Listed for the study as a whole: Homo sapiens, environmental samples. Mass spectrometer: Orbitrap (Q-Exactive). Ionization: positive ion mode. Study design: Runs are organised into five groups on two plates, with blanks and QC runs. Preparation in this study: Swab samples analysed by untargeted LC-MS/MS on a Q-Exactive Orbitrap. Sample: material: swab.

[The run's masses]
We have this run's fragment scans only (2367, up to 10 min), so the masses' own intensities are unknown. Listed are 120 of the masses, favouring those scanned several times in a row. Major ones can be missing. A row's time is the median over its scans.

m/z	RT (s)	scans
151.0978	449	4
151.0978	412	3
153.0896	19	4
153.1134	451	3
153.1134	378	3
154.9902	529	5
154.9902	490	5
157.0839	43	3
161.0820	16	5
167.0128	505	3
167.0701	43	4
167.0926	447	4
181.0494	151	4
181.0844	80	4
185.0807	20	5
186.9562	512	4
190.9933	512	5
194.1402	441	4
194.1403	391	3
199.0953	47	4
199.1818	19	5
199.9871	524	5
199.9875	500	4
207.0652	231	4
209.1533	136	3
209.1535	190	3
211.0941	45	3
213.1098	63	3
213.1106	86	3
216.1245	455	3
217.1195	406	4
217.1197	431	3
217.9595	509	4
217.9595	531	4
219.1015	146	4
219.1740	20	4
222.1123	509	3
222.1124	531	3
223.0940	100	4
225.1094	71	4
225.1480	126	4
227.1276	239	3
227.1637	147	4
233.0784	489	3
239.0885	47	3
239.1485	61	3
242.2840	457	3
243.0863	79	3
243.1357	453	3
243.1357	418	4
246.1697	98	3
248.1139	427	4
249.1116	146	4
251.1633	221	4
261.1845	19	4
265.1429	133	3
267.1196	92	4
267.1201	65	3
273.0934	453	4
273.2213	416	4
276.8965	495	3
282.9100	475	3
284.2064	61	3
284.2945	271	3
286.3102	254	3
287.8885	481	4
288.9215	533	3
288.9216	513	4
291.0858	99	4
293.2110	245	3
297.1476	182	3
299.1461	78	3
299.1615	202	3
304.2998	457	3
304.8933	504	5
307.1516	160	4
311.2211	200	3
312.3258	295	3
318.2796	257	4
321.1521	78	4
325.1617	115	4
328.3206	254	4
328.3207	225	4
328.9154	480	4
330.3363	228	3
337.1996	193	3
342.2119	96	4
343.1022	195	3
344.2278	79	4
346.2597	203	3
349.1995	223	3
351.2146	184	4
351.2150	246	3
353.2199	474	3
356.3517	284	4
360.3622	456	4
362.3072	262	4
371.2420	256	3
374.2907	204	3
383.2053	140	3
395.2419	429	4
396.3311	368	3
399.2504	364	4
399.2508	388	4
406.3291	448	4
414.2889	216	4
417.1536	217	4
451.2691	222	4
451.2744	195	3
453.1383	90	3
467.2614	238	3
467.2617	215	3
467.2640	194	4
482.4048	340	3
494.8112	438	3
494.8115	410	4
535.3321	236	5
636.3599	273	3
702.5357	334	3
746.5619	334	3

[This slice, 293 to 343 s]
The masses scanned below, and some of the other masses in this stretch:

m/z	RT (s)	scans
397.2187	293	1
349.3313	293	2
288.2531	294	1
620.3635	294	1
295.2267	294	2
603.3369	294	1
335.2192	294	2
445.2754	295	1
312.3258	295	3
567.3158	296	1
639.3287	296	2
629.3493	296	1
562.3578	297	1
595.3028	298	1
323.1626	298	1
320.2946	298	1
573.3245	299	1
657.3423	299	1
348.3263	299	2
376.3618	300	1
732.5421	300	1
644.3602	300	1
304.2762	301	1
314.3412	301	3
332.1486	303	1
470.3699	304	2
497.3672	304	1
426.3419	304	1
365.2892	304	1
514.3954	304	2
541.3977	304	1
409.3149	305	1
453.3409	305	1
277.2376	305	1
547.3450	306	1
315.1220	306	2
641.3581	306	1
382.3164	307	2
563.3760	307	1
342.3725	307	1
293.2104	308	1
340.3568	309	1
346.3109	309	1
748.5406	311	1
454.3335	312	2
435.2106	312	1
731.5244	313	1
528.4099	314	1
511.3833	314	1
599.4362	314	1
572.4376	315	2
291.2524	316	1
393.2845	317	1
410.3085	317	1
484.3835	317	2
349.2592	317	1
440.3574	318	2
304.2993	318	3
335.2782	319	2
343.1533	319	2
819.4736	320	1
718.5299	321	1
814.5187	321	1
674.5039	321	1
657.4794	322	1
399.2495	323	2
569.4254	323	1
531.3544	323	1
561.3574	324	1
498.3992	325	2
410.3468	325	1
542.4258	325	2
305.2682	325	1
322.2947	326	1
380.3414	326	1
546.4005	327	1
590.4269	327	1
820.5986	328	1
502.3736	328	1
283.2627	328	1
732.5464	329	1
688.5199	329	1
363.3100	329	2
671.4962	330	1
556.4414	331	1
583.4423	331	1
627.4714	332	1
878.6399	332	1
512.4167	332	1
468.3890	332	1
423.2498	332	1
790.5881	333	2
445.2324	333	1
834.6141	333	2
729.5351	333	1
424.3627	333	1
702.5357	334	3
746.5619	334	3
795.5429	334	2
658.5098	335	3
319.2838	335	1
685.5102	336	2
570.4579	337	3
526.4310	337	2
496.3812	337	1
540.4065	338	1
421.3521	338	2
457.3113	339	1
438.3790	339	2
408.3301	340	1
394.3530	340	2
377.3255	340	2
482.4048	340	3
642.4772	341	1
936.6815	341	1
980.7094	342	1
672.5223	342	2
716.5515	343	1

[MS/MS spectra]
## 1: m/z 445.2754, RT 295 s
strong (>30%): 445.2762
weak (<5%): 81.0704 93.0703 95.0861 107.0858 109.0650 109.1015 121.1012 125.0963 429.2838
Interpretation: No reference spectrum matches. No confident formula. Fragments with one fitting formula: 125.0963 C8H13O+, 121.1012 C9H13+, 109.1015 C8H13+, 109.0650 C7H9O+, 107.0858 C8H11+, 95.0861 C7H11+, 93.0703 C7H9+, 81.0704 C6H9+.

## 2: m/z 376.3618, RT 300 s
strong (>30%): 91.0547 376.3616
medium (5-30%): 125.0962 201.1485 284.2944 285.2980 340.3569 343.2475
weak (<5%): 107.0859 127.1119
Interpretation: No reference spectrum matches. No confident formula. Fragments with one fitting formula: 127.1119 C8H15O+, 125.0962 C8H13O+, 107.0859 C8H11+, 91.0547 C7H7+. Possible markers: 91.0547 (benzyl or tropylium).

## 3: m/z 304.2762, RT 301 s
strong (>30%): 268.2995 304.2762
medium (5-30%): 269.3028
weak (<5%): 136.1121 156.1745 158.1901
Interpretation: Ion formula probably C18H39ClN+. This scan alone may not settle the call. Estimated probability 0.90.
Annotated peaks:
  158.1901: C10H24N+
  268.2995: C18H38N+ (loss of HCl)
  304.2762: C18H39ClN+ (precursor)
Chance of each structure for C18H39ClN [M]+:
  CCCCCCCC[N+](C)(C)CCCCCCCCCl (in silico): 0.15
  something else: 0.85

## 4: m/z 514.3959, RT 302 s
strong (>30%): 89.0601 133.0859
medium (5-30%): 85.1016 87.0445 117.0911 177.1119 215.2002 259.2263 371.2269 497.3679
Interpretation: Tentatively CCCCCCCCCOCCOCCOCCOCCOCCOCCOCCOCCO (C25H52O9, [M+NH4]+). Estimated probability 0.64. Class: Organooxygen compounds.
Annotated peaks:
  85.1016: C6H13+
  87.0445: C4H7O2+
  89.0601: C4H9O2+
  117.0911: C6H13O2+
  133.0859: C6H13O3+
  177.1119: C8H17O4+
  215.2002: C13H27O2+
  259.2263: C15H31O3+
  371.2269: C16H35O9+
  497.3679: C25H53O9+ (loss of NH3)
Chance of each structure for C25H52O9 [M+NH4]+:
  CCCCCCCCCOCCOCCOCCOCCOCCOCCOCCOCCO: 0.64
  something else: 0.36

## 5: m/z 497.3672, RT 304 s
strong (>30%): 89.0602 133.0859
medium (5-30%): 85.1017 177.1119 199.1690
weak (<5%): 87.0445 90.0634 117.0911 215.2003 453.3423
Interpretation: Comes out with scan 4, and the two masses fit one molecule, C25H52O9, as [M+NH4]+ there and [M+H]+ here. So this ion is probably C25H53O9+.
Annotated peaks:
  85.1017: C6H13+
  87.0445: C4H7O2+
  89.0602: C4H9O2+
  117.0911: C6H13O2+
  133.0859: C6H13O3+
  177.1119: C8H17O4+
  199.1690: C12H23O2+
  215.2003: C13H27O2+
Chance of each structure for C25H52O9 [M+H]+:
  CCCCCCCCCOCCOCCOCCOCCOCCOCCOCCOCCO: 0.47
  something else: 0.53

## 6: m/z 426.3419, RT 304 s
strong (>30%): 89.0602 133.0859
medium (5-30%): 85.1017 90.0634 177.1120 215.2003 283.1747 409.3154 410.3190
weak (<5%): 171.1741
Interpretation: Tentatively CCCCCCCCCOCCOCCOCCOCCOCCOCCO (C21H44O7, [M+NH4]+). Estimated probability 0.66. Class: Organooxygen compounds.
Annotated peaks:
  85.1017: C6H13+
  89.0602: C4H9O2+
  133.0859: C6H13O3+
  171.1741: C11H23O+
  177.1120: C8H17O4+
  215.2003: C13H27O2+
  283.1747: C12H27O7+
  409.3154: C21H45O7+ (loss of NH3)
Chance of each structure for C21H44O7 [M+NH4]+:
  CCCCCCCCCOCCOCCOCCOCCOCCOCCO: 0.66
  something else: 0.34

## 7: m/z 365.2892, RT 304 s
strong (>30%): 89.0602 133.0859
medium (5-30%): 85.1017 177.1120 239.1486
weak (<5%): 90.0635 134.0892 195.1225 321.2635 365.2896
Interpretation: Ion C19H41O6+, likely [M+H]+ of C19H40O6; structure open. Estimated probability 0.99. Class: Organooxygen compounds.
Annotated peaks:
  85.1017: C6H13+
  89.0602: C4H9O2+
  133.0859: C6H13O3+
  177.1120: C8H17O4+
  239.1486: C10H23O6+
  365.2896: C19H41O6+ (precursor)
Chance of each structure for C19H40O6 [M+H]+:
  3,6,9,12,15-Pentaoxatetracosan-1-ol, CCCCCCCCCOCCOCCOCCOCCOCCO: 0.44
  CCCCCC(C)CCOCCOCCOCCOCCOCCO: 0.06
  CCCCCCC(C)COCCOCCOCCOCCOCCO: 0.04
  CC(C)CCCCCCOCCOCCOCCOCCOCCO: 0.04
  CCC(C)CCCCCOCCOCCOCCOCCOCCO: 0.03
  something else: 0.39

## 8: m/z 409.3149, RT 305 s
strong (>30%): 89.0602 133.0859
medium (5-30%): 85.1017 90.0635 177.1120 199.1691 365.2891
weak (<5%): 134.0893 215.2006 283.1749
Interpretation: Appears at about the same time as scan 6, and together they fit one molecule, C21H44O7, as [M+NH4]+ there and [M+H]+ here. The ion is then C21H45O7+.
Annotated peaks:
  85.1017: C6H13+
  89.0602: C4H9O2+
  133.0859: C6H13O3+
  177.1120: C8H17O4+
  199.1691: C12H23O2+
  215.2006: C13H27O2+
  283.1749: C12H27O7+
  365.2891: C19H41O6+ (loss of C2H4O)
Chance of each structure for C21H44O7 [M+H]+:
  CCCCCCCCCOCCOCCOCCOCCOCCOCCO: 0.49
  something else: 0.51

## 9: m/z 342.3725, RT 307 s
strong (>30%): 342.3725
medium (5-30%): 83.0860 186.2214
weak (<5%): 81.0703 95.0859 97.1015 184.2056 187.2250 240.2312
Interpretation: Composition C22H48NO+; not identified further. Estimated probability 1.00.
Annotated peaks:
  81.0703: C6H9+
  83.0860: C6H11+
  95.0859: C7H11+
  97.1015: C7H13+
  184.2056: C12H26N+
  186.2214: C12H28N+
  342.3725: C22H48NO+ (precursor)

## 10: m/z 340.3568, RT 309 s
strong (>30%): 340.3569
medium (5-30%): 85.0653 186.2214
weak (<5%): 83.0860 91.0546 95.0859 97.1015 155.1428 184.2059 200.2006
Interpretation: Ion C22H46NO+, likely [M]+ of C22H46NO; structure open. Estimated probability 0.88.
Annotated peaks:
  83.0860: C6H11+
  85.0653: C5H9O+
  95.0859: C7H11+
  97.1015: C7H13+
  155.1428: C10H19O+
  184.2059: C12H26N+
  186.2214: C12H28N+
  200.2006: C12H26NO+
  340.3569: C22H46NO+ (precursor)
Chance of each structure for C22H46NO [M]+:
  CCCCCCCCCC[N+](C)(C)CCCCCCCCC(C)=O (in silico): 0.19
  something else: 0.81

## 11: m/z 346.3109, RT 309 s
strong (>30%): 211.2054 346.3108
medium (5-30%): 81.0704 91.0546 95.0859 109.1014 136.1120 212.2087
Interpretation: Ion C23H40NO+, likely [M]+ of C23H40NO; structure open. Estimated probability 0.98. Class: Benzene and substituted derivatives.
Annotated peaks:
  81.0704: C6H9+
  91.0546: C7H7+
  95.0859: C7H11+
  109.1014: C8H13+
  136.1120: C9H14N+
  211.2054: C14H27O+
  346.3108: C23H40NO+ (precursor)
Chance of each structure for C23H40NO [M]+:
  CCCCCCCCCCC(=O)CCC[N+](C)(C)Cc1ccccc1 (in silico): 0.17
  something else: 0.83

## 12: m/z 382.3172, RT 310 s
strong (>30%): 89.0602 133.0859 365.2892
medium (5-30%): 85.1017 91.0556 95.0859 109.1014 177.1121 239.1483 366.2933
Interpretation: Appears at about the same time as scan 7, and together they fit one molecule, C19H40O6, as [M+H]+ there and [M+NH4]+ here. [M+NH4]+ of C19H40O6; a weak lead is 3,6,9,12,15-Pentaoxatetracosan-1-ol, CCCCCCCCCOCCOCCOCCOCCOCCO or something close to it. Estimated probability 0.51. Class: Organooxygen compounds.
Annotated peaks:
  85.1017: C6H13+
  89.0602: C4H9O2+
  95.0859: C7H11+
  109.1014: C8H13+
  133.0859: C6H13O3+
  177.1121: C8H17O4+
  239.1483: C10H23O6+
  365.2892: C19H41O6+ (loss of NH3)
Chance of each structure for C19H40O6 [M+NH4]+:
  3,6,9,12,15-Pentaoxatetracosan-1-ol, CCCCCCCCCOCCOCCOCCOCCOCCO: 0.32
  something else: 0.68

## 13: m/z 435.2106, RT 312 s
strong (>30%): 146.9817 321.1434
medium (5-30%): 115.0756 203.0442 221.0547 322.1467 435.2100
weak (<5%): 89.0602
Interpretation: Ion C18H37NaO8P+, likely [M+Na]+ of C18H37O8P; structure open. Estimated probability 0.97. Class: Organic phosphoric acids and derivatives.
Annotated peaks:
  115.0756: C6H11O2+
  146.9817: C2H5NaO4P+
  203.0442: C6H13NaO4P+
  221.0547: C6H15NaO5P+
  321.1434: C12H27NaO6P+
  435.2100: C18H37NaO8P+ (precursor)
Chance of each structure for C18H37O8P [M+Na]+:
  bis(2-butoxyethyl) 2-(4-oxobutoxy)ethyl phosphate, CCCCOCCOP(=O)(OCCOCCCC)OCCOCCCC=O: 0.11
  CCCCOCCOP(=O)(OCCOCCCC)OCCOC(=O)CCC (in silico): 0.08
  CCCCOCCOP(=O)(OCCOCCCC)OCCOC(=O)C(C)C (in silico): 0.03
  something else: 0.78

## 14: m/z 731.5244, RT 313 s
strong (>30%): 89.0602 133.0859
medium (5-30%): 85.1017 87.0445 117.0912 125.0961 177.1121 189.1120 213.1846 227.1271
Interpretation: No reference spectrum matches. No confident formula. Fragments with one fitting formula: 133.0859 C6H13O3+, 125.0961 C8H13O+, 117.0912 C6H13O2+, 89.0602 C4H9O2+, 87.0445 C4H7O2+, 85.1017 C6H13+. Possible markers: 133.0859 (polyethylene glycol unit), 89.0602 (polyethylene glycol unit).

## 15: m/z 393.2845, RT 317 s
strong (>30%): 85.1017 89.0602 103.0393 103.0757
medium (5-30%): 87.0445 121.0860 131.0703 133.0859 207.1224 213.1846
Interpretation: [M+H]+ of C20H40O7; a weak lead is 2-[2-[2-[2-(2-decoxyethoxy)ethoxy]ethoxy]ethoxy]acetic acid, CCCCCCCCCCOCCOCCOCCOCCOCC(=O)O or something close to it. Estimated probability 0.64.
Annotated peaks:
  85.1017: C6H13+
  87.0445: C4H7O2+
  89.0602: C4H9O2+
  103.0393: C4H7O3+
  103.0757: C5H11O2+
  121.0860: C5H13O3+
  131.0703: C6H11O3+
  133.0859: C6H13O3+
  207.1224: C9H19O5+
  213.1846: C13H25O2+

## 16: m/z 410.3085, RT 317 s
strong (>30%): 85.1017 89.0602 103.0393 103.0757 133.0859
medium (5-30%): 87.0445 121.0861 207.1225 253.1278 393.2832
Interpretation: [M+NH4]+ of C20H40O7; a weak lead is 2-[2-[2-[2-(2-decoxyethoxy)ethoxy]ethoxy]ethoxy]acetic acid, CCCCCCCCCCOCCOCCOCCOCCOCC(=O)O or something close to it. Estimated probability 0.63. Class: Carboxylic acids and derivatives.
Annotated peaks:
  85.1017: C6H13+
  87.0445: C4H7O2+
  89.0602: C4H9O2+
  103.0393: C4H7O3+
  103.0757: C5H11O2+
  121.0861: C5H13O3+
  133.0859: C6H13O3+
  207.1225: C9H19O5+
  253.1278: C10H21O7+

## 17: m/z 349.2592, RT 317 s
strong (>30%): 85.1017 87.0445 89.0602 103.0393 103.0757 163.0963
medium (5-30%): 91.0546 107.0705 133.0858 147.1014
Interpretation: Ion C18H37O6+, likely [M+H]+ of C18H36O6; structure open. Estimated probability 0.99.
Annotated peaks:
  85.1017: C6H13+
  87.0445: C4H7O2+
  89.0602: C4H9O2+
  91.0546: C7H7+
  103.0393: C4H7O3+
  103.0757: C5H11O2+
  107.0705: C4H11O3+
  133.0858: C6H13O3+
  147.1014: C7H15O3+
  163.0963: C7H15O4+
Chance of each structure for C18H36O6 [M+H]+:
  2-[2-[2-(2-decoxyethoxy)ethoxy]ethoxy]acetic acid, CCCCCCCCCCOCCOCCOCCOCC(=O)O: 0.12
  something else: 0.88

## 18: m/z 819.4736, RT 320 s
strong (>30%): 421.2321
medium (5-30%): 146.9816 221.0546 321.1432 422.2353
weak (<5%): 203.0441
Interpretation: Composition C36H78NaO14P2+; not identified further. Estimated probability 0.99. Class: Organic phosphoric acids and derivatives.
Annotated peaks:
  221.0546: C6H15NaO5P+
  321.1432: C12H27NaO6P+
  421.2321: C18H39NaO7P+

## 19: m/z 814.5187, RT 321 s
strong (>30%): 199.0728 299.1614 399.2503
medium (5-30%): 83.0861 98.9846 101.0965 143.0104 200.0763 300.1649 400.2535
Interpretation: [2M+NH4]+ of C18H39O7P, probably Tri(butoxyethyl)phosphate, CCCCOCCOP(=O)(OCCOCCCC)OCCOCCCC. Estimated probability 0.83. Class: Organic phosphoric acids and derivatives. This ion alone may not settle the call.
Annotated peaks:
  83.0861: C6H11+
  98.9846: H4O4P+
  101.0965: C6H13O+
  143.0104: C2H8O5P+
  199.0728: C6H16O5P+
  299.1614: C12H28O6P+
  399.2503: C18H40O7P+

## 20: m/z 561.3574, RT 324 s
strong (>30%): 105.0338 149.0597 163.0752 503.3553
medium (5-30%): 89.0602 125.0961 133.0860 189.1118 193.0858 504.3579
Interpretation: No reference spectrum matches. No confident formula. Fragments with one fitting formula: 133.0860 C6H13O3+, 125.0961 C8H13O+, 89.0602 C4H9O2+. Possible markers: 89.0602 (polyethylene glycol unit).

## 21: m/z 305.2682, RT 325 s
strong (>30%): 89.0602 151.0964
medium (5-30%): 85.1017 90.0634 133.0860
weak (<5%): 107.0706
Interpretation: Composition C17H37O4+; not identified further. Estimated probability 1.00. Class: Organooxygen compounds.
Annotated peaks:
  85.1017: C6H13+
  107.0706: C4H11O3+
  151.0964: C6H15O4+

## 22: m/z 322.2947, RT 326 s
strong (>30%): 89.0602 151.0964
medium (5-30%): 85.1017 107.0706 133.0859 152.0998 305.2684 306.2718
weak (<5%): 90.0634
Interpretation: [M+NH4]+ of C17H36O4; a weak lead is 2-[2-(2-undecoxyethoxy)ethoxy]ethanol, CCCCCCCCCCCOCCOCCOCCO or something close to it. Estimated probability 0.69. Class: Organooxygen compounds.
Annotated peaks:
  85.1017: C6H13+
  107.0706: C4H11O3+
  151.0964: C6H15O4+
  305.2684: C17H37O4+ (loss of NH3)

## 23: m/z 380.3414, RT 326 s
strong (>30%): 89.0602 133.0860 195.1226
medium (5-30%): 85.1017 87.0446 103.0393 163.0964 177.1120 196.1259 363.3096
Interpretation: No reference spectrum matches. No confident formula. Fragments with one fitting formula: 133.0860 C6H13O3+, 103.0393 C4H7O3+, 89.0602 C4H9O2+, 87.0446 C4H7O2+, 85.1017 C6H13+. Possible markers: 133.0860 (polyethylene glycol unit), 89.0602 (polyethylene glycol unit).

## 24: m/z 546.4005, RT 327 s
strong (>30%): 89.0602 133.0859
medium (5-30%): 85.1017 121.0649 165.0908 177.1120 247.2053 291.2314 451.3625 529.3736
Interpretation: [M+NH4]+ of C29H52O8; a weak lead is CCCCCCCCCc1ccc(OCCOCCOCCOCCOCCOCCOCCO)cc1 or something close to it. Estimated probability 0.52. Class: Benzene and substituted derivatives.
Annotated peaks:
  85.1017: C6H13+
  121.0649: C8H9O+
  165.0908: C10H13O2+
  247.2053: C17H27O+
  291.2314: C19H31O2+
  451.3625: C24H51O7+ (loss of C5H5NO)
  529.3736: C29H53O8+ (loss of NH3)
Chance of each structure for C29H52O8 [M+NH4]+:
  CCCCCCCCCc1ccc(OCCOCCOCCOCCOCCOCCOCCO)cc1: 0.22
  CCCCCCC(C)(C)c1ccc(OCCOCCOCCOCCOCCOCCOCCO)cc1: 0.18
  something else: 0.60

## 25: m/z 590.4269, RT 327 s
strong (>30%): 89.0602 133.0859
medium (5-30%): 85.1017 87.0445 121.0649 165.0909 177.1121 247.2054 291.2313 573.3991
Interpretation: [M+NH4]+ of C31H56O9; a weak lead is CCCCCCCCCc1ccc(OCCOCCOCCOCCOCCOCCOCCOCCO)cc1 or something close to it. Estimated probability 0.52. Class: Phenol ethers.
Annotated peaks:
  85.1017: C6H13+
  87.0445: C4H7O2+
  121.0649: C8H9O+
  165.0909: C10H13O2+
  247.2054: C17H27O+
  291.2313: C19H31O2+
  573.3991: C31H57O9+ (loss of NH3)
Chance of each structure for C31H56O9 [M+NH4]+:
  CCCCCCCCCc1ccc(OCCOCCOCCOCCOCCOCCOCCOCCO)cc1: 0.30
  CCCCCCC(C)(C)c1ccc(OCCOCCOCCOCCOCCOCCOCCOCCO)cc1: 0.20
  something else: 0.50

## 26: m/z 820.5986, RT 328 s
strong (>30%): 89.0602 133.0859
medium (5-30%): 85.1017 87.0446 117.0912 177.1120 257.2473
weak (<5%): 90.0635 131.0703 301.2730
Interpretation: Ion C40H86NO15+, likely [M+NH4]+ of C40H82O15; structure open. Estimated probability 0.85.
Annotated peaks:
  85.1017: C6H13+
  87.0446: C4H7O2+
  89.0602: C4H9O2+
  117.0912: C6H13O2+
  131.0703: C6H11O3+
  133.0859: C6H13O3+
  177.1120: C8H17O4+
  257.2473: C16H33O2+

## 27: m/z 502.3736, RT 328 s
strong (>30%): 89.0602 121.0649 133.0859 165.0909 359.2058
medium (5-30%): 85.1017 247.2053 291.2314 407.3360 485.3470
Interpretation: Ion C27H52NO7+, likely [M+NH4]+ of C27H48O7; structure open. Estimated probability 0.98. Class: Benzene and substituted derivatives.
Annotated peaks:
  85.1017: C6H13+
  121.0649: C8H9O+
  165.0909: C10H13O2+
  247.2053: C17H27O+
  359.2058: C18H31O7+
  407.3360: C22H47O6+ (loss of C5H5NO)
  485.3470: C27H49O7+ (loss of NH3)
Chance of each structure for C27H48O7 [M+NH4]+:
  CCCCCCC(C)(C)c1ccc(OCCOCCOCCOCCOCCOCCO)cc1: 0.21
  CCCCCCCCCc1ccc(OCCOCCOCCOCCOCCOCCO)cc1: 0.14
  something else: 0.65

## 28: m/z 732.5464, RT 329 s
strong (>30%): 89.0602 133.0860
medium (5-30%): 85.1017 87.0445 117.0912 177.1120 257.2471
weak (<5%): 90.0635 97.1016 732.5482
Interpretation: [M+NH4]+ of C36H74O13; a weak lead is CCCCCCCCCCCCOCCOCCOCCOCCOCCOCCOCCOCCOCCOCCOCCOCCO or something close to it. Estimated probability 0.55. Class: Organooxygen compounds.
Annotated peaks:
  85.1017: C6H13+
  87.0445: C4H7O2+
  89.0602: C4H9O2+
  117.0912: C6H13O2+
  133.0860: C6H13O3+
  177.1120: C8H17O4+
  257.2471: C16H33O2+
  732.5482: C36H78NO13+ (precursor)

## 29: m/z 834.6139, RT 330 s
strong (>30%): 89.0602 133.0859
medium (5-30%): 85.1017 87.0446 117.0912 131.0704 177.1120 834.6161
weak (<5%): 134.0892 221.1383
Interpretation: [M+NH4]+ of C41H84O15; a weak lead is CCCCCCCCCCCCCOCCOCCOCCOCCOCCOCCOCCOCCOCCOCCOCCOCCOCCOCCO or something close to it. Estimated probability 0.51. Class: Organooxygen compounds.
Annotated peaks:
  85.1017: C6H13+
  87.0446: C4H7O2+
  89.0602: C4H9O2+
  117.0912: C6H13O2+
  131.0704: C6H11O3+
  133.0859: C6H13O3+
  177.1120: C8H17O4+
  221.1383: C10H21O5+
  834.6161: C41H88NO15+ (precursor)
Chance of each structure for C41H84O15 [M+NH4]+:
  CCCCCCCCCCCCCOCCOCCOCCOCCOCCOCCOCCOCCOCCOCCOCCOCCOCCOCCO: 0.37
  CC(C)CCCCCCCCCCOCCOCCOCCOCCOCCOCCOCCOCCOCCOCCOCCOCCOCCOCCO: 0.05
  something else: 0.58

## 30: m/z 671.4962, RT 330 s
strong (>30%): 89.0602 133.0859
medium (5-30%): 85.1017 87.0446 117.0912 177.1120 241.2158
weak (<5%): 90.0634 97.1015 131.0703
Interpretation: Ion formula probably C34H71O12+. Estimated probability 0.80. Class: Organooxygen compounds.
Annotated peaks:
  85.1017: C6H13+
  87.0446: C4H7O2+
  89.0602: C4H9O2+
  97.1015: C7H13+
  117.0912: C6H13O2+
  133.0859: C6H13O3+
  177.1120: C8H17O4+
  241.2158: C15H29O2+

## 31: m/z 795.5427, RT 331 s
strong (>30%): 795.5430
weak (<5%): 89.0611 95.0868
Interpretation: Ion formula probably C39H80NaO14+. This ion alone may not settle the call.

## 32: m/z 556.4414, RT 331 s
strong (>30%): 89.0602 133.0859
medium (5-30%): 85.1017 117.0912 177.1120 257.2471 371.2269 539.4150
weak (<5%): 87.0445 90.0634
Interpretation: [M+NH4]+ of C28H58O9; a weak lead is Octaethylene glycol monododecyl ether, CCCCCCCCCCCCOCCOCCOCCOCCOCCOCCOCCOCCO or something close to it. Estimated probability 0.58. Class: Organooxygen compounds.
Annotated peaks:
  85.1017: C6H13+
  87.0445: C4H7O2+
  89.0602: C4H9O2+
  117.0912: C6H13O2+
  133.0859: C6H13O3+
  177.1120: C8H17O4+
  257.2471: C16H33O2+
  371.2269: C16H35O9+
  539.4150: C28H59O9+ (loss of NH3)

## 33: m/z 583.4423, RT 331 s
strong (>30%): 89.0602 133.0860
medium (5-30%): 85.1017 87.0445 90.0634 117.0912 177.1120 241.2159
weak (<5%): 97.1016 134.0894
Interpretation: Likely Polidocanol, CCCCCCCCCCCCOCCOCCOCCOCCOCCOCCOCCOCCOCCO or a close isomer (C30H62O10, [M+H]+). Estimated probability 0.83. Class: Organooxygen compounds.
Annotated peaks:
  85.1017: C6H13+
  87.0445: C4H7O2+
  89.0602: C4H9O2+
  117.0912: C6H13O2+
  133.0860: C6H13O3+
  177.1120: C8H17O4+
  241.2159: C15H29O2+

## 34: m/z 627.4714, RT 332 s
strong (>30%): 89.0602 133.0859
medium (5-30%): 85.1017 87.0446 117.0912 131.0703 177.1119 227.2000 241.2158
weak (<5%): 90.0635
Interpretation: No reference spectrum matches. No confident formula. Fragments with one fitting formula: 133.0859 C6H13O3+, 131.0703 C6H11O3+, 117.0912 C6H13O2+, 89.0602 C4H9O2+, 87.0446 C4H7O2+, 85.1017 C6H13+. Possible markers: 133.0859 (polyethylene glycol unit), 89.0602 (polyethylene glycol unit).

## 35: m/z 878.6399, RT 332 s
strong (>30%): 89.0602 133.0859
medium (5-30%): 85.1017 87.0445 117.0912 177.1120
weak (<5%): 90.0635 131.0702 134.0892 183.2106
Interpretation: Ion C43H92NO16+, likely [M+NH4]+ of C43H88O16; structure open. Estimated probability 0.71.
Annotated peaks:
  85.1017: C6H13+
  87.0445: C4H7O2+
  89.0602: C4H9O2+
  117.0912: C6H13O2+
  131.0702: C6H11O3+
  133.0859: C6H13O3+
  177.1120: C8H17O4+
Chance of each structure for C43H88O16 [M+NH4]+:
  CCCCCCCCCCCCCOCCOCCOCCOCCOCCOCCOCCOCCOCCOCCOCCOCCOCCOCCOCCO: 0.36
  CC(C)CCCCCCCCCCOCCOCCOCCOCCOCCOCCOCCOCCOCCOCCOCCOCCOCCOCCOCCO: 0.07
  something else: 0.57

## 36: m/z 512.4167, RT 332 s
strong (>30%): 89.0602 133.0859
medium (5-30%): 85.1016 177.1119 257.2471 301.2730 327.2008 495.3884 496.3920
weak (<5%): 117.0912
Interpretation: Likely Dodecylheptaglycol, CCCCCCCCCCCCOCCOCCOCCOCCOCCOCCOCCO or a close isomer (C26H54O8, [M+NH4]+). Estimated probability 0.70. Class: Organooxygen compounds.
Annotated peaks:
  85.1016: C6H13+
  89.0602: C4H9O2+
  117.0912: C6H13O2+
  133.0859: C6H13O3+
  177.1119: C8H17O4+
  257.2471: C16H33O2+
  327.2008: C14H31O8+
  495.3884: C26H55O8+ (loss of NH3)

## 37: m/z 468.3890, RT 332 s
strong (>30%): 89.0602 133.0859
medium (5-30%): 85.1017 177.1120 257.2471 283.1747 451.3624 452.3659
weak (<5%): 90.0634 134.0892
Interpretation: Ion C24H54NO7+, likely [M+NH4]+ of C24H50O7; structure open. Estimated probability 0.81. Class: Organooxygen compounds.
Annotated peaks:
  85.1017: C6H13+
  257.2471: C16H33O2+
  283.1747: C12H27O7+
  451.3624: C24H51O7+ (loss of NH3)
Chance of each structure for C24H50O7 [M+NH4]+:
  Hexaethylene glycol monododecyl ether, CCCCCCCCCCCCOCCOCCOCCOCCOCCOCCO: 0.38
  CCCCCCCCCCC(C)OCCOCCOCCOCCOCCOCCO (in silico): 0.05
  something else: 0.57

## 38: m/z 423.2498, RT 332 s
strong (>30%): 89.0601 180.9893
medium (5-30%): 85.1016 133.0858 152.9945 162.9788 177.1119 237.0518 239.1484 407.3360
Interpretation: Tentatively dibutyl 2-dibutoxyphosphorylbutanedioate, CCCCOC(=O)CC(C(=O)OCCCC)P(=O)(OCCCC)OCCCC (C20H39O7P, [M+H]+). Estimated probability 0.54.
Annotated peaks:
  85.1016: C6H13+
  89.0601: C4H9O2+
  133.0858: C6H13O3+
  152.9945: C3H6O5P+
  162.9788: C4H4O5P+
  177.1119: C8H17O4+
  180.9893: C4H6O6P+
  237.0518: C8H14O6P+
Chance of each structure for C20H39O7P [M+H]+:
  dibutyl 2-dibutoxyphosphorylbutanedioate, CCCCOC(=O)CC(C(=O)OCCCC)P(=O)(OCCCC)OCCCC: 0.54
  something else: 0.46

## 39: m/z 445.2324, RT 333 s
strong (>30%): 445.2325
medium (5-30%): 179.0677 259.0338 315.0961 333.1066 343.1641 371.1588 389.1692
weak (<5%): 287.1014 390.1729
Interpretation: Appears at about the same time as scan 38, and the two masses fit one molecule, C20H39O7P, as [M+H]+ there and [M+Na]+ here. Tentatively dibutyl 2-dibutoxyphosphorylbutanedioate, CCCCOC(=O)CC(C(=O)OCCCC)P(=O)(OCCCC)OCCCC (C20H39O7P, [M+Na]+). Estimated probability 0.52. Class: Organic phosphonic acids and derivatives.
Annotated peaks:
  179.0677: C8H12NaO3+
  259.0338: C8H13NaO6P+
  287.1014: C11H21NaO5P+
  315.0961: C12H21NaO6P+
  333.1066: C12H23NaO7P+
  343.1641: C15H29NaO5P+
  371.1588: C16H29NaO6P+ (loss of C4H10O)
  389.1692: C16H31NaO7P+ (loss of C4H8)
  445.2325: C20H39NaO7P+ (precursor)
Chance of each structure for C20H39O7P [M+Na]+:
  dibutyl 2-dibutoxyphosphorylbutanedioate, CCCCOC(=O)CC(C(=O)OCCCC)P(=O)(OCCCC)OCCCC: 0.52
  CC(C)COC(=O)CC(C(=O)OCC(C)C)P(=O)(OCC(C)C)OCC(C)C (in silico): 0.06
  something else: 0.42

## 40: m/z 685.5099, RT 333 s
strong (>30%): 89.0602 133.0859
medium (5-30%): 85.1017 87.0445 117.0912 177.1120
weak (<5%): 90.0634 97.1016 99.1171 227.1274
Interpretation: Composition C35H73O12+; not identified further. Estimated probability 0.92. Class: Organooxygen compounds. This scan alone may not settle the call.
Annotated peaks:
  85.1017: C6H13+
  87.0445: C4H7O2+
  89.0602: C4H9O2+
  97.1016: C7H13+
  117.0912: C6H13O2+
  133.0859: C6H13O3+
  177.1120: C8H17O4+
  227.1274: C12H19O4+

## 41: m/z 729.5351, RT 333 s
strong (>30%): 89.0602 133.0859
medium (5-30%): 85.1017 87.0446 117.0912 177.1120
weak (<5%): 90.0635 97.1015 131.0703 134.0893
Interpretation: Ion C37H77O13+, likely [M+H]+ of C37H76O13; structure open. Estimated probability 0.76. Class: Organooxygen compounds. This scan alone may not settle the call.
Annotated peaks:
  85.1017: C6H13+
  87.0446: C4H7O2+
  89.0602: C4H9O2+
  97.1015: C7H13+
  117.0912: C6H13O2+
  131.0703: C6H11O3+
  133.0859: C6H13O3+
  177.1120: C8H17O4+
Chance of each structure for C37H76O13 [M+H]+:
  CCCCCCCCCCCCCOCCOCCOCCOCCOCCOCCOCCOCCOCCOCCOCCOCCO: 0.17
  something else: 0.83

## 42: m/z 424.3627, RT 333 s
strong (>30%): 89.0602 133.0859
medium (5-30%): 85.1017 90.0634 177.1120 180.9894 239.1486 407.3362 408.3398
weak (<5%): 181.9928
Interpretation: Likely Laureth-5, CCCCCCCCCCCCOCCOCCOCCOCCOCCO or a close isomer (C22H46O6, [M+NH4]+). Estimated probability 0.72. Class: Organooxygen compounds.
Annotated peaks:
  85.1017: C6H13+
  239.1486: C10H23O6+
  407.3362: C22H47O6+ (loss of NH3)

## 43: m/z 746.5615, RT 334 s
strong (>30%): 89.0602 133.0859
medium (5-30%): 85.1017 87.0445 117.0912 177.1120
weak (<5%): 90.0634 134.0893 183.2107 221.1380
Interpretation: Appears at about the same time as scan 41, and together they fit one molecule, C37H76O13, as [M+H]+ there and [M+NH4]+ here. [M+NH4]+ of C37H76O13; a weak lead is CCCCCCCCCCCCCOCCOCCOCCOCCOCCOCCOCCOCCOCCOCCOCCOCCO or something close to it. Estimated probability 0.51.
Annotated peaks:
  85.1017: C6H13+
  87.0445: C4H7O2+
  89.0602: C4H9O2+
  117.0912: C6H13O2+
  133.0859: C6H13O3+
  177.1120: C8H17O4+
  183.2107: C13H27+
  221.1380: C10H21O5+
Chance of each structure for C37H76O13 [M+NH4]+:
  CCCCCCCCCCCCCOCCOCCOCCOCCOCCOCCOCCOCCOCCOCCOCCOCCO: 0.37
  CC(C)CCCCCCCCCCOCCOCCOCCOCCOCCOCCOCCOCCOCCOCCOCCOCCO: 0.04
  something else: 0.59

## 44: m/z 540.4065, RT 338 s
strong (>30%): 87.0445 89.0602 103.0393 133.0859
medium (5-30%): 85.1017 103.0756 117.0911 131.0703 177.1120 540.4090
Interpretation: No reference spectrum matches. No confident formula. Fragments with one fitting formula: 133.0859 C6H13O3+, 131.0703 C6H11O3+, 117.0911 C6H13O2+, 103.0756 C5H11O2+, 103.0393 C4H7O3+, 89.0602 C4H9O2+, 87.0445 C4H7O2+, 85.1017 C6H13+. Possible markers: 133.0859 (polyethylene glycol unit), 89.0602 (polyethylene glycol unit).

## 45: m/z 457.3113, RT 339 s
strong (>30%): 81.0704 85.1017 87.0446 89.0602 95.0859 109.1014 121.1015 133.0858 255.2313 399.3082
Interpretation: Ion formula probably C23H46NaO7+. This ion alone may not settle the call. Estimated probability 0.58.
Annotated peaks:
  81.0704: C6H9+
  85.1017: C6H13+
  87.0446: C4H7O2+
  89.0602: C4H9O2+
  95.0859: C7H11+
  109.1014: C8H13+
  121.1015: C9H13+
  133.0858: C6H13O3+
  255.2313: C16H31O2+
  399.3082: C21H44NaO5+ (loss of C2H2O2)

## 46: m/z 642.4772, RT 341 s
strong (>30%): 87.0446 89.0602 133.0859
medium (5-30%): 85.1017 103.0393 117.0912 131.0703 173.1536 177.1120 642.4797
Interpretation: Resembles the [M+NH4]+ spectrum of Polidocanol (CCCCCCCCCCCCOCCOCCOCCOCCOCCOCCOCCOCCOCCO, m/z 600.4681); the precursor differs by +C2H2O. Ion C32H68NO11+, neutral C32H64O11. The link is tentative.
Annotated peaks:
  85.1017: C6H13+
  87.0446: C4H7O2+
  89.0602: C4H9O2+
  117.0912: C6H13O2+
  131.0703: C6H11O3+
  133.0859: C6H13O3+
  177.1120: C8H17O4+
  642.4797: C32H68NO11+ (precursor)

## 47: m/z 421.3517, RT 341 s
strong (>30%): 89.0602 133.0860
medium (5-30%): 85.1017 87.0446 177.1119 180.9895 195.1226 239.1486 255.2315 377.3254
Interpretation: Level 3: related to the [M+H]+ ion of Laureth-5, CCCCCCCCCCCCOCCOCCOCCOCCOCCO, with +CH2 (+14.0157 Da). Ion C23H49O6+, neutral C23H48O6. The link is tentative.
Annotated peaks:
  85.1017: C6H13+
  87.0446: C4H7O2+
  195.1226: C8H19O5+
  239.1486: C10H23O6+

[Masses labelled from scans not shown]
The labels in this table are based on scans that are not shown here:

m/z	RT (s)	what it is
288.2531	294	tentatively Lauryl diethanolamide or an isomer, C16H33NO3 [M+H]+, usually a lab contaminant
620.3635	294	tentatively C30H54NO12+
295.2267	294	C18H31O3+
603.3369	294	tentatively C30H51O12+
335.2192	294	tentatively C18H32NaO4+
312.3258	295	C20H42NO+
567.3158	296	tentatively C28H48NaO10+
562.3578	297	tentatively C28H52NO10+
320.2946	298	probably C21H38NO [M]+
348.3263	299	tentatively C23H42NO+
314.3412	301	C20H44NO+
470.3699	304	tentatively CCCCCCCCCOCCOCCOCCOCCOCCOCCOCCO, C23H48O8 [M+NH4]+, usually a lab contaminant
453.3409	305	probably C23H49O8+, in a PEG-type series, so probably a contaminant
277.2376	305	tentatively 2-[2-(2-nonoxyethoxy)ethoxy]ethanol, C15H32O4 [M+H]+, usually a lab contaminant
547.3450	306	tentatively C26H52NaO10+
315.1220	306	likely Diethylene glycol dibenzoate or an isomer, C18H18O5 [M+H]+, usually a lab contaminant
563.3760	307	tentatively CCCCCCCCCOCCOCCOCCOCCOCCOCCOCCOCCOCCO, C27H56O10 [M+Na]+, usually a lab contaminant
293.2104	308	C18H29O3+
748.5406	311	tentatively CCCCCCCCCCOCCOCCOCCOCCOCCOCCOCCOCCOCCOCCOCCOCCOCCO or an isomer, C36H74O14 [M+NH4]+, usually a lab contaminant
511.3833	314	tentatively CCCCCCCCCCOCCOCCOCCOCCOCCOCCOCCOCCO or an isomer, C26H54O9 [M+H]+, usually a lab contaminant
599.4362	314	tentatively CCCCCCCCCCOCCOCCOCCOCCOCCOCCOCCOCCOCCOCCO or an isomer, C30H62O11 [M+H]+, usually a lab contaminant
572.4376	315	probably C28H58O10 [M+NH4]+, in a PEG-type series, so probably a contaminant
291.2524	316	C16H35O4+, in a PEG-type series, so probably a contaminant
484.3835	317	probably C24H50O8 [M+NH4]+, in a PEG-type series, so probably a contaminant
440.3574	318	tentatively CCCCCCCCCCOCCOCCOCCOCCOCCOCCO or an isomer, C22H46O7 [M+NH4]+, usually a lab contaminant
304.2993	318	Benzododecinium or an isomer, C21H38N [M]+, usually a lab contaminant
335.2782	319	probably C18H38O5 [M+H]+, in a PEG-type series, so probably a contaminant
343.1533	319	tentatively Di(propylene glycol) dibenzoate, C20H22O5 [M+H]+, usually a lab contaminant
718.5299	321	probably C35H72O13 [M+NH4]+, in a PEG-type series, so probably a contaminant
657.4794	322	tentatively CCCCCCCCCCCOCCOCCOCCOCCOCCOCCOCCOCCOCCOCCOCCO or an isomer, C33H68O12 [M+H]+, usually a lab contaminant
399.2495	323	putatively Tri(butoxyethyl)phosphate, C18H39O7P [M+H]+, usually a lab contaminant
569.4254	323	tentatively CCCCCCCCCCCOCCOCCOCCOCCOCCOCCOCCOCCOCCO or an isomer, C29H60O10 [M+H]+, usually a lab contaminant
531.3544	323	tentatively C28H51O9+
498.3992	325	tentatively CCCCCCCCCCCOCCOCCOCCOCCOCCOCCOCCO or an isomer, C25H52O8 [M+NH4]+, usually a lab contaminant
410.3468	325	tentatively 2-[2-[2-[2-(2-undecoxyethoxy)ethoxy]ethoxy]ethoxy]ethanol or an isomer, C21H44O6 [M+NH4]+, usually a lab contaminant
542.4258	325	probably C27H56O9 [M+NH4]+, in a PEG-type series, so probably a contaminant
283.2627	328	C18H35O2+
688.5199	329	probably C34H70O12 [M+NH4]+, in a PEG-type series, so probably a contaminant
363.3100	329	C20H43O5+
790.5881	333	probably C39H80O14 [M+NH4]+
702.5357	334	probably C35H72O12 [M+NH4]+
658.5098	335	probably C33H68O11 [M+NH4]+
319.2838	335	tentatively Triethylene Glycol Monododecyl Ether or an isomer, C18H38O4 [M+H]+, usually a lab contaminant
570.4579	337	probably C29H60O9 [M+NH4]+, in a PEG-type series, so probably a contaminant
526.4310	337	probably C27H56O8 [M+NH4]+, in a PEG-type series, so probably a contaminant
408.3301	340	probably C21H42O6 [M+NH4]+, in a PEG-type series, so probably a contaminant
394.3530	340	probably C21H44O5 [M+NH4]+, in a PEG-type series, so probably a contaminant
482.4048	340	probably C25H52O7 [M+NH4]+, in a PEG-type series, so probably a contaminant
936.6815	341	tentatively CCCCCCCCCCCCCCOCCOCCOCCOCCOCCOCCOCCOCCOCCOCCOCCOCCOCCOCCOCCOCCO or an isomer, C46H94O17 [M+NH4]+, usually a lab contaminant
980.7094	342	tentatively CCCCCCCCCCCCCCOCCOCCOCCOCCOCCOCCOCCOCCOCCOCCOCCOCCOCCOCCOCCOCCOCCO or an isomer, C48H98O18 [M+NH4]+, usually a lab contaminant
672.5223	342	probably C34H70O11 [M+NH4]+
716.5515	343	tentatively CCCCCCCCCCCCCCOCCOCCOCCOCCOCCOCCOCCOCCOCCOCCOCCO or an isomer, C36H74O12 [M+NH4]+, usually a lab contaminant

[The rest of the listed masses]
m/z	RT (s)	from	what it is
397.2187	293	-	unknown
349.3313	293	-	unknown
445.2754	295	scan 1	unknown
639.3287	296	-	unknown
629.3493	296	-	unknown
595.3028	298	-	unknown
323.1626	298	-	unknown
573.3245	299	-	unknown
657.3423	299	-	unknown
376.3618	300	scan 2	unknown
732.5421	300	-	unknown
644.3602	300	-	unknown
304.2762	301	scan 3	tentatively C18H39ClN+
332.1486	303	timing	probably [M+NH4]+ of the molecule that gives 315.1220 (likely Diethylene glycol dibenzoate or an isomer), usually a lab contaminant
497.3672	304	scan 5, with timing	probably [M+H]+ of the molecule that gives 514.3954 (tentatively CCCCCCCCCOCCOCCOCCOCCOCCOCCOCCOCCO), usually a lab contaminant
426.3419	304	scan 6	tentatively CCCCCCCCCOCCOCCOCCOCCOCCOCCO, C21H44O7 [M+NH4]+, usually a lab contaminant
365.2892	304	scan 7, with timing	probably [M+H]+ of the molecule that gives 382.3164 (tentatively 3,6,9,12,15-Pentaoxatetracosan-1-ol or an isomer), usually a lab contaminant
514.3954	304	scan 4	tentatively CCCCCCCCCOCCOCCOCCOCCOCCOCCOCCOCCO, C25H52O9 [M+NH4]+, usually a lab contaminant
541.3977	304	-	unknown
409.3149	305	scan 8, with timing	probably [M+H]+ of the molecule that gives 426.3419 (tentatively CCCCCCCCCOCCOCCOCCOCCOCCOCCO), usually a lab contaminant
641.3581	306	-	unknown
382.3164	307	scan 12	tentatively 3,6,9,12,15-Pentaoxatetracosan-1-ol or an isomer, C19H40O6 [M+NH4]+, usually a lab contaminant
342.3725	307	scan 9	C22H48NO+
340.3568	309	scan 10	probably C22H46NO [M]+
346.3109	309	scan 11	probably C23H40NO [M]+
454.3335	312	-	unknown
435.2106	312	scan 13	probably C18H37O8P [M+Na]+
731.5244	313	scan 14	unknown
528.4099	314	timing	probably [M+NH4]+ of the molecule that gives 511.3833 (tentatively CCCCCCCCCCOCCOCCOCCOCCOCCOCCOCCOCCO or an isomer), usually a lab contaminant
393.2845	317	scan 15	tentatively 2-[2-[2-[2-(2-decoxyethoxy)ethoxy]ethoxy]ethoxy]acetic acid or an isomer, C20H40O7 [M+H]+, usually a lab contaminant
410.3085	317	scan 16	tentatively 2-[2-[2-[2-(2-decoxyethoxy)ethoxy]ethoxy]ethoxy]acetic acid or an isomer, C20H40O7 [M+NH4]+, usually a lab contaminant
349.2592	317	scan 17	probably C18H36O6 [M+H]+
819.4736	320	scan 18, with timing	probably [2M+Na]+ of the molecule that gives 399.2495 (putatively Tri(butoxyethyl)phosphate), usually a lab contaminant
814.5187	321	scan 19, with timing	probably [2M+NH4]+ of the molecule that gives 399.2495 (putatively Tri(butoxyethyl)phosphate), usually a lab contaminant
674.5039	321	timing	probably [M+NH4]+ of the molecule that gives 657.4794 (C33H68O12), usually a lab contaminant
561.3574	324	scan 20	unknown
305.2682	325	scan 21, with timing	probably [M+H]+ of the molecule that gives 322.2947 (tentatively 2-[2-(2-undecoxyethoxy)ethoxy]ethanol or an isomer), usually a lab contaminant
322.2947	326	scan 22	tentatively 2-[2-(2-undecoxyethoxy)ethoxy]ethanol or an isomer, C17H36O4 [M+NH4]+, usually a lab contaminant
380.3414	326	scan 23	unknown
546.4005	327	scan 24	tentatively CCCCCCCCCc1ccc(OCCOCCOCCOCCOCCOCCOCCO)cc1 or an isomer, C29H52O8 [M+NH4]+, usually a lab contaminant
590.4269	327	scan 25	tentatively CCCCCCCCCc1ccc(OCCOCCOCCOCCOCCOCCOCCOCCO)cc1 or an isomer, C31H56O9 [M+NH4]+, usually a lab contaminant
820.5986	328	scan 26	probably C40H82O15 [M+NH4]+, in a PEG-type series, so probably a contaminant
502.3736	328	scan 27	probably C27H48O7 [M+NH4]+, in a PEG-type series, so probably a contaminant
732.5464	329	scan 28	tentatively CCCCCCCCCCCCOCCOCCOCCOCCOCCOCCOCCOCCOCCOCCOCCOCCO or an isomer, C36H74O13 [M+NH4]+, usually a lab contaminant
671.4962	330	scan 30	tentatively C34H71O12+
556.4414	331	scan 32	tentatively Octaethylene glycol monododecyl ether or an isomer, C28H58O9 [M+NH4]+, usually a lab contaminant
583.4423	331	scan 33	likely Polidocanol or an isomer, C30H62O10 [M+H]+, usually a lab contaminant
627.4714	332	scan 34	unknown
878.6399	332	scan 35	probably C43H88O16 [M+NH4]+
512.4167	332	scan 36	likely Dodecylheptaglycol or an isomer, C26H54O8 [M+NH4]+, usually a lab contaminant
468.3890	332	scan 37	probably C24H50O7 [M+NH4]+, in a PEG-type series, so probably a contaminant
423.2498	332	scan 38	tentatively dibutyl 2-dibutoxyphosphorylbutanedioate, C20H39O7P [M+H]+, usually a lab contaminant
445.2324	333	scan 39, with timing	probably [M+Na]+ of the molecule that gives 423.2498 (tentatively dibutyl 2-dibutoxyphosphorylbutanedioate), usually a lab contaminant
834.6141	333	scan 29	tentatively CCCCCCCCCCCCCOCCOCCOCCOCCOCCOCCOCCOCCOCCOCCOCCOCCOCCOCCO or an isomer, C41H84O15 [M+NH4]+, usually a lab contaminant
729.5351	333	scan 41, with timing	probably [M+H]+ of the molecule that gives 746.5619 (C37H76O13), usually a lab contaminant
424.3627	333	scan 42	likely Laureth-5 or an isomer, C22H46O6 [M+NH4]+, usually a lab contaminant
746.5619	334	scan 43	tentatively CCCCCCCCCCCCCOCCOCCOCCOCCOCCOCCOCCOCCOCCOCCOCCOCCO or an isomer, C37H76O13 [M+NH4]+, usually a lab contaminant
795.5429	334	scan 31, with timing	probably [M+Na]+ of the molecule that gives 790.5881 (C39H80O14)
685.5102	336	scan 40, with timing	probably [M+H]+ of the molecule that gives 702.5357 (C35H72O12)
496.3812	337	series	likely an ethoxylated polymer, one of a series 44.026 Da apart in neutral mass
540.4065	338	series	likely an ethoxylated polymer, one of a series 44.026 Da apart in neutral mass
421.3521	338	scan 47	probably C23H48O6 [M+H]+, in a PEG-type series, so probably a contaminant
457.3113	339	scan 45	tentatively C23H46NaO7+
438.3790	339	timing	probably [M+NH4]+ of the molecule that gives 421.3521 (C23H48O6), in a PEG-type series, so probably a contaminant
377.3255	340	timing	probably [M+H]+ of the molecule that gives 394.3530 (C21H44O5), in a PEG-type series, so probably a contaminant
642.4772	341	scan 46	probably C32H64O11 [M+NH4]+

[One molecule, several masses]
- At 304 s, 2 masses probably come from one molecule, tentatively CCCCCCCCCOCCOCCOCCOCCOCCOCCO (C21H44O7), usually a lab contaminant: 426.3419 [M+NH4]+ and 409.3149 [M+H]+.
- At 304 s, 2 masses probably come from one molecule, tentatively CCCCCCCCCOCCOCCOCCOCCOCCOCCOCCOCCO (C25H52O9), usually a lab contaminant: 514.3954 [M+NH4]+ and 497.3672 [M+H]+.
- At 306 s, 2 masses probably come from one molecule, likely Diethylene glycol dibenzoate or an isomer (C18H18O5), usually a lab contaminant: 315.1220 [M+H]+ and 332.1486 [M+NH4]+.
- At 307 s, 2 masses probably come from one molecule, tentatively 3,6,9,12,15-Pentaoxatetracosan-1-ol or an isomer (C19H40O6), usually a lab contaminant: 382.3164 [M+NH4]+ and 365.2892 [M+H]+.
- At 314 s, 2 masses probably come from one molecule, tentatively CCCCCCCCCCOCCOCCOCCOCCOCCOCCOCCOCCO or an isomer (C26H54O9), usually a lab contaminant: 511.3833 [M+H]+ and 528.4099 [M+NH4]+.
- At 322 s, 2 masses probably come from one molecule, tentatively CCCCCCCCCCCOCCOCCOCCOCCOCCOCCOCCOCCOCCOCCOCCO or an isomer (C33H68O12), usually a lab contaminant: 657.4794 [M+H]+ and 674.5039 [M+NH4]+.
- At 323 s, 3 masses probably come from one molecule, putatively Tri(butoxyethyl)phosphate (C18H39O7P), usually a lab contaminant: 399.2495 [M+H]+, 819.4736 [2M+Na]+ and 814.5187 [2M+NH4]+.
- At 326 s, 2 masses probably come from one molecule, tentatively 2-[2-(2-undecoxyethoxy)ethoxy]ethanol or an isomer (C17H36O4), usually a lab contaminant: 322.2947 [M+NH4]+ and 305.2682 [M+H]+.
- At 332 s, 2 masses probably come from one molecule, tentatively dibutyl 2-dibutoxyphosphorylbutanedioate (C20H39O7P), usually a lab contaminant: 423.2498 [M+H]+ and 445.2324 [M+Na]+.
- At 333 s, 2 masses probably come from one molecule, C39H80O14: 790.5881 [M+NH4]+ and 795.5429 [M+Na]+.
- At 334 s, 2 masses probably come from one molecule, C35H72O12: 702.5357 [M+NH4]+ and 685.5102 [M+H]+.
- At 334 s, 2 masses probably come from one molecule, tentatively CCCCCCCCCCCCCOCCOCCOCCOCCOCCOCCOCCOCCOCCOCCOCCOCCO or an isomer (C37H76O13), usually a lab contaminant: 746.5619 [M+NH4]+ and 729.5351 [M+H]+.
- At 338 s, 2 masses probably come from one molecule, C23H48O6, in a PEG-type series, so probably a contaminant: 421.3521 [M+H]+ and 438.3790 [M+NH4]+.
- At 340 s, 2 masses probably come from one molecule, C21H44O5, in a PEG-type series, so probably a contaminant: 394.3530 [M+NH4]+ and 377.3255 [M+H]+.